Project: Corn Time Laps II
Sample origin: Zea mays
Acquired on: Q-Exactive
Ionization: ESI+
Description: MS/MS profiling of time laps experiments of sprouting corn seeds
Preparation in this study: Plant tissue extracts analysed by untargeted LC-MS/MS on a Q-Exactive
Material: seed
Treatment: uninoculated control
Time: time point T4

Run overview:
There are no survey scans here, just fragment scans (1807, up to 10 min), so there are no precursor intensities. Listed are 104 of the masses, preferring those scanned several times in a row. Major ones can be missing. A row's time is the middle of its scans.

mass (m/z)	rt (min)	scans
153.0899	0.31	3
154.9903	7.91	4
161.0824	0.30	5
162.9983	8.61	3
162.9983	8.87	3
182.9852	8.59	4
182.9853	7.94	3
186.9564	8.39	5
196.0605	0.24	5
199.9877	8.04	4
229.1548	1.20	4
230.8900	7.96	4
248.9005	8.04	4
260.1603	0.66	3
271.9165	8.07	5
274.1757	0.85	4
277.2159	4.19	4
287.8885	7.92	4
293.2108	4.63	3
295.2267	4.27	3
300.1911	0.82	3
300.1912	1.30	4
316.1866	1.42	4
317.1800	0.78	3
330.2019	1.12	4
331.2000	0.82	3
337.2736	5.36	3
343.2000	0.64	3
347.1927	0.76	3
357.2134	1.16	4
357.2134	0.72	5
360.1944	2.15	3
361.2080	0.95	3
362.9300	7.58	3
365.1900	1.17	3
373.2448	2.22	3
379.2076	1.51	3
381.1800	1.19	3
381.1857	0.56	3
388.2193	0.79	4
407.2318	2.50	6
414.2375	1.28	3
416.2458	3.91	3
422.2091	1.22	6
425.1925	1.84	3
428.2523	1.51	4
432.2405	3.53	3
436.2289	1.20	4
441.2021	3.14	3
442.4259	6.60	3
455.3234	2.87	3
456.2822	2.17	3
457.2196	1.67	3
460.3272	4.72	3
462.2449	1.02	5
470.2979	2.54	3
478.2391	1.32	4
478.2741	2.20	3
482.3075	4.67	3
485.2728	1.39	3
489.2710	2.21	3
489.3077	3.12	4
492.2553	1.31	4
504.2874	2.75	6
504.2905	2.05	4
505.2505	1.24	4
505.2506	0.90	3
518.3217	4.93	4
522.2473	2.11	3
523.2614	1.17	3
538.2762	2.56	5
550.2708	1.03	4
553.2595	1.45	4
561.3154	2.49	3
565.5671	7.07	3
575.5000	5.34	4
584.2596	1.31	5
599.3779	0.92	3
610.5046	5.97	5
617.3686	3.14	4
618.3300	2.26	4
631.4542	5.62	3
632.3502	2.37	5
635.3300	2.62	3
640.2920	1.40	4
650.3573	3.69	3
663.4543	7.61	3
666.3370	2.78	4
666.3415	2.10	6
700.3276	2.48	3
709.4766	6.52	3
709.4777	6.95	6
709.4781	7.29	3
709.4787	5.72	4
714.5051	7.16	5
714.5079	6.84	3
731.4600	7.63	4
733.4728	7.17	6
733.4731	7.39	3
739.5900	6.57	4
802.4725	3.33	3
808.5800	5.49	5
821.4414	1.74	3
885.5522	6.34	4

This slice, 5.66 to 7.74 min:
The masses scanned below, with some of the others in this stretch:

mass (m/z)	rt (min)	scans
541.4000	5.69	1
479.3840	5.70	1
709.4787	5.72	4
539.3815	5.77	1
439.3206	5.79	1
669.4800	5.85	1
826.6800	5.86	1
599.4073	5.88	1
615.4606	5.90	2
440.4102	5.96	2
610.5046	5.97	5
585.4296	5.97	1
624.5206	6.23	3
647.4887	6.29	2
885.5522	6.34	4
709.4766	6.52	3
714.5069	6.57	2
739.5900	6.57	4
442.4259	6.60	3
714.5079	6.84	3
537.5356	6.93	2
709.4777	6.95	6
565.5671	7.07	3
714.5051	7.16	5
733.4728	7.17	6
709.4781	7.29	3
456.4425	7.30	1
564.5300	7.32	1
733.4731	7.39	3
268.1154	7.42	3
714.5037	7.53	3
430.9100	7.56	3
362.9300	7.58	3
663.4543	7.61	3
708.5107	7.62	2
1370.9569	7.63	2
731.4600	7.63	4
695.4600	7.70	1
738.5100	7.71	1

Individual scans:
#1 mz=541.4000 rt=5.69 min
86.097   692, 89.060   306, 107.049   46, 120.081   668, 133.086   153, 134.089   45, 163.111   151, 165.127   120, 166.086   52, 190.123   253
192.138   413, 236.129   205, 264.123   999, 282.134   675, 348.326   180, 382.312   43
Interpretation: By mass alone: 120.081 C8H10N+, 89.060 C4H9O2+, 86.097 C5H12N+.

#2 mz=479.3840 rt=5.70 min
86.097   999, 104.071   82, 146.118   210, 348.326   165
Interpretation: C28H51N2O4+; most likely C28H50N2O4 as [M+H]+. No structure assigned. Estimated probability 0.96. Class: Carboxylic acids and derivatives.
Annotated peaks: 348.326 C23H42NO+; 146.118 C7H16NO2+; 104.071 C4H10NO2+; 86.097 C5H12N+

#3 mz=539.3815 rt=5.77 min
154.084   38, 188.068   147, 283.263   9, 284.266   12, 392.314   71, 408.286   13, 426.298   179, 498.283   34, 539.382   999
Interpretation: C31H52N2NaO4+; most likely C31H52N2O4 as [M+Na]+. No structure assigned. Estimated probability 0.99. Class: Carboxylic acids and derivatives.
Ranked candidates for C31H52N2O4 [M+Na]+: CCCCCCCCCCCCCCCC(=O)NC(C(=O)NC(Cc1ccccc1)C(=O)O)C(C)CC (in silico): 0.05; CCCCCCCCCCCCCCCC(=O)NC(CC(C)C)C(=O)NC(Cc1ccccc1)C(=O)O (in silico): 0.03; CCCCCCCCCCCCCCCC(=O)NC(Cc1ccccc1)C(=O)NC(CC(C)C)C(=O)O (in silico): 0.03; something else: 0.89
Annotated peaks: 539.382 C31H52N2NaO4+ (precursor); 408.286 C25H39NNaO2+; 283.263 C18H35O2+; 188.068 C9H11NNaO2+; 154.084 C6H13NNaO2+

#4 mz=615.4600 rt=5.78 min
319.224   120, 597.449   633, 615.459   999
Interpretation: C36H64NaO6+; most likely C36H64O6 as [M+Na]+. No structure assigned. Estimated probability 0.78.
Annotated peaks: 615.459 C36H64NaO6+ (precursor); 597.449 C36H62NaO5+ (H2O lost); 319.224 C18H32NaO3+

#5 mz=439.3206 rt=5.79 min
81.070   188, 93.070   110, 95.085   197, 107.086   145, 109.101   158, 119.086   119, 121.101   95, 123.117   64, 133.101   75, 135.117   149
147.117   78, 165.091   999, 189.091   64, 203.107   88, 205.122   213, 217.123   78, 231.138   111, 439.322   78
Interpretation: Ion formula C29H43O3+; adduct and structure open. Estimated probability 1.00. Class: Prenol lipids.
Annotated peaks: 439.322 C29H43O3+ (precursor); 231.138 C15H19O2+; 217.123 C14H17O2+; 205.122 C13H17O2+; 203.107 C13H15O2+; 189.091 C12H13O2+; 165.091 C10H13O2+; 147.117 C11H15+; 135.117 C10H15+; 133.101 C10H13+; 123.117 C9H15+; 121.101 C9H13+; 119.086 C9H11+; 109.101 C8H13+; 107.086 C8H11+; 95.085 C7H11+; 93.070 C7H9+; 81.070 C6H9+

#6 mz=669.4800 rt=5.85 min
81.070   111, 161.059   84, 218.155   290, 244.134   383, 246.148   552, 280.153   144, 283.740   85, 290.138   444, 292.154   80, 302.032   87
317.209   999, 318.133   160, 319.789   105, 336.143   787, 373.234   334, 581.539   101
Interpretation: By mass alone: 81.070 C6H9+. Candidate ion formulas, none certain: C33H70N2O9P+, score 0.22.

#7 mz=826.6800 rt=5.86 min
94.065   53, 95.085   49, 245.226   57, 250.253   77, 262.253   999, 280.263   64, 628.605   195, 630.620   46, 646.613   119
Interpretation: C48H92NO9+; most likely C48H91NO9 as [M+H]+. No structure assigned. Estimated probability 0.97. Class: Sphingolipids.
Annotated peaks: 646.613 C42H80NO3+; 630.620 C42H80NO2+; 628.605 C42H78NO2+; 280.263 C18H34NO+; 262.253 C18H32N+; 250.253 C17H32N+; 245.226 C18H29+; 95.085 C7H11+; 94.065 C6H8N+

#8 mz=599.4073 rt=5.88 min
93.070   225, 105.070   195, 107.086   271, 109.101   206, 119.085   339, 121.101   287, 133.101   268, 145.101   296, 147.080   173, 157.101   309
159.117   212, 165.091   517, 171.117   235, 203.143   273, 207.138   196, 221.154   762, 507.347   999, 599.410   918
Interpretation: Ion formula C40H55O4+; adduct and structure open. Estimated probability 0.99. Class: Prenol lipids.
Annotated peaks: 599.410 C40H55O4+ (precursor); 507.347 C33H47O4+ (C7H8 lost); 221.154 C14H21O2+; 207.138 C13H19O2+; 203.143 C14H19O+; 171.117 C13H15+; 165.091 C10H13O2+; 159.117 C12H15+; 157.101 C12H13+; 147.080 C10H11O+; 145.101 C11H13+; 133.101 C10H13+; 121.101 C9H13+; 119.085 C9H11+; 109.101 C8H13+; 107.086 C8H11+; 105.070 C8H9+; 93.070 C7H9+

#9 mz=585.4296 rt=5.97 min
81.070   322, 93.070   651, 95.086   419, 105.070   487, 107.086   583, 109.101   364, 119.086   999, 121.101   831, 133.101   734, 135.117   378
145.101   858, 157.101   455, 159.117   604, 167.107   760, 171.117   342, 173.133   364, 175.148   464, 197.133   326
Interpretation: C40H56O3, [M+H]+: Antheraxanthin or an isomer (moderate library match). C1(C)(C)CC(O)CC(C)=C1C=CC(C)=CC=CC(C)=CC=CC=C(C)C=CC=C(C)C=CC12OC1(C)CC(O)CC2(C)C. Compound class: Lipids and lipid-like molecules > Prenol lipids.
Annotated peaks: 197.133 C15H17+; 175.148 C13H19+; 173.133 C13H17+; 171.117 C13H15+; 159.117 C12H15+; 157.101 C12H13+; 145.101 C11H13+; 135.117 C10H15+; 133.101 C10H13+; 121.101 C9H13+; 119.086 C9H11+; 109.101 C8H13+; 107.086 C8H11+; 105.070 C8H9+; 95.086 C7H11+; 93.070 C7H9+

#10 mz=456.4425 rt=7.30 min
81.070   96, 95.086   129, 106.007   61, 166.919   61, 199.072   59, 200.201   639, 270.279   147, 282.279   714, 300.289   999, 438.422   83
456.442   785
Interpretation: Candidate ion formulas, none certain: C28H58NO3+, score 0.56. If right, neutral C28H57NO3, [M+H]+. If C28H58NO3+: assigned product ions: 300.289 C18H38NO2+, 282.279 C18H36NO+, 270.279 C17H36NO+, 200.201 C12H26NO+, 95.086 C7H11+, 81.070 C6H9+.

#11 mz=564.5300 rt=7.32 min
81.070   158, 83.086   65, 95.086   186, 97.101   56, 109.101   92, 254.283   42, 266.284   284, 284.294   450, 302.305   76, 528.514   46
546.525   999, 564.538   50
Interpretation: Tentatively the lipid Cer 36:2;O2 (C36H69NO3, [M+H]+). Estimated probability 0.63.
Annotated peaks: 564.538 C36H70NO3+ (precursor); 546.525 C36H68NO2+ (H2O lost); 528.514 C36H66NO+ (2 H2O lost); 302.305 C18H40NO2+; 284.294 C18H38NO+; 266.284 C18H36N+; 254.283 C17H36N+; 109.101 C8H13+; 97.101 C7H13+; 95.086 C7H11+; 83.086 C6H11+; 81.070 C6H9+

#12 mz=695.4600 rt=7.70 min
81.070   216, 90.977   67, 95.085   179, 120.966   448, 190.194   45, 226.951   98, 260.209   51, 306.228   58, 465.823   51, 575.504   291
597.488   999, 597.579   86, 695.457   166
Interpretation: Probably PA 34:2, C37H69O8P, as [M+Na]+. A better scan would help confirm this. Estimated probability 0.79.
Annotated peaks: 695.457 C37H69NaO8P+ (precursor); 597.488 C37H66NaO4+ (H3PO4 lost); 575.504 C35H68NaO4+; 95.085 C7H11+; 81.070 C6H9+

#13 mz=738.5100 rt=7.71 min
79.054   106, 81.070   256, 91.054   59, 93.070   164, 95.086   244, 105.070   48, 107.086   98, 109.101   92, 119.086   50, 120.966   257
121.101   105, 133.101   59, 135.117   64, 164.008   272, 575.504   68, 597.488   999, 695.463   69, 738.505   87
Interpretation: Best ion formula, uncertain: C41H73NO8P+. Estimated probability 0.67.
Annotated peaks: 738.505 C41H73NO8P+ (precursor); 695.463 C39H68O8P+ (C2H5N lost); 597.488 C39H65O4+; 575.504 C37H67O4+; 135.117 C10H15+; 133.101 C10H13+; 121.101 C9H13+; 119.086 C9H11+; 109.101 C8H13+; 107.086 C8H11+; 105.070 C8H9+; 95.086 C7H11+; 93.070 C7H9+; 91.054 C7H7+; 81.070 C6H9+; 79.054 C6H7+

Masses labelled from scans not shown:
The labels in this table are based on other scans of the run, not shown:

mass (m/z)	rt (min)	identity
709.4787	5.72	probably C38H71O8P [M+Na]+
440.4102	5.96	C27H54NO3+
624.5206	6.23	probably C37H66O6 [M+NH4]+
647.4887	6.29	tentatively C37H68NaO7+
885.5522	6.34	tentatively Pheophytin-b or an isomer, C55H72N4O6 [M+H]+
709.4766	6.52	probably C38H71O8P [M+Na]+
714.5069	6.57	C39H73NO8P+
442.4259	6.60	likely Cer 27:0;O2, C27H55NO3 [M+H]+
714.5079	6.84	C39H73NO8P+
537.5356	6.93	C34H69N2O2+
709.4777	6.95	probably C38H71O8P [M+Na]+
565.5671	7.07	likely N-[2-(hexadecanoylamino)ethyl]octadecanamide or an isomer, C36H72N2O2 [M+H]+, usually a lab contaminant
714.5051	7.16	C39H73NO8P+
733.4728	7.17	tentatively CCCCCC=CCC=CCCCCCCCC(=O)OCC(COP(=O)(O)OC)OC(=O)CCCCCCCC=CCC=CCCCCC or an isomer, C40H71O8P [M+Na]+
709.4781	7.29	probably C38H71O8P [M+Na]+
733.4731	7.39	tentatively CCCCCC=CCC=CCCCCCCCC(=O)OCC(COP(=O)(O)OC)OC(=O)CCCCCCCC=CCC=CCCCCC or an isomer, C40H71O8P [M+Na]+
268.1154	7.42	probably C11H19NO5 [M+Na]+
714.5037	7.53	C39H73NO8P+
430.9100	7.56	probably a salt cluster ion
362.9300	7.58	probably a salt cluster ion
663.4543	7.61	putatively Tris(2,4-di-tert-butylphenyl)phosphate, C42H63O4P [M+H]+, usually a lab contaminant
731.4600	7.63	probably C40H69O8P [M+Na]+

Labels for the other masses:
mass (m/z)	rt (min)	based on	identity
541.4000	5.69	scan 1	unknown
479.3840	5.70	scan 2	probably C28H50N2O4 [M+H]+
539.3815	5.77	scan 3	probably C31H52N2O4 [M+Na]+
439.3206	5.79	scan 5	C29H43O3+
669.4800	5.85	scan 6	unknown
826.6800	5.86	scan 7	probably C48H91NO9 [M+H]+
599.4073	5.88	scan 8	C40H55O4+
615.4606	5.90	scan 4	probably C36H64O6 [M+Na]+
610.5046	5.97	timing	probably [M+NH4]+ of the molecule that gives 615.4606 (C36H64O6)
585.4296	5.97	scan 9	tentatively Antheraxanthin or an isomer, C40H56O3 [M+H]+
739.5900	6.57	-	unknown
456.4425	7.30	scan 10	unknown
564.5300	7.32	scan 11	tentatively Cer 36:2;O2, C36H69NO3 [M+H]+
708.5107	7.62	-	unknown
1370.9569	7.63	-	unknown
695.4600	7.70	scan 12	likely PA 34:2, C37H69O8P [M+Na]+
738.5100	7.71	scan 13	tentatively C41H73NO8P+

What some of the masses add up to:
- At 5.90 min, 2 masses probably come from one molecule, C36H64O6: 615.4606 [M+Na]+ and 610.5046 [M+NH4]+.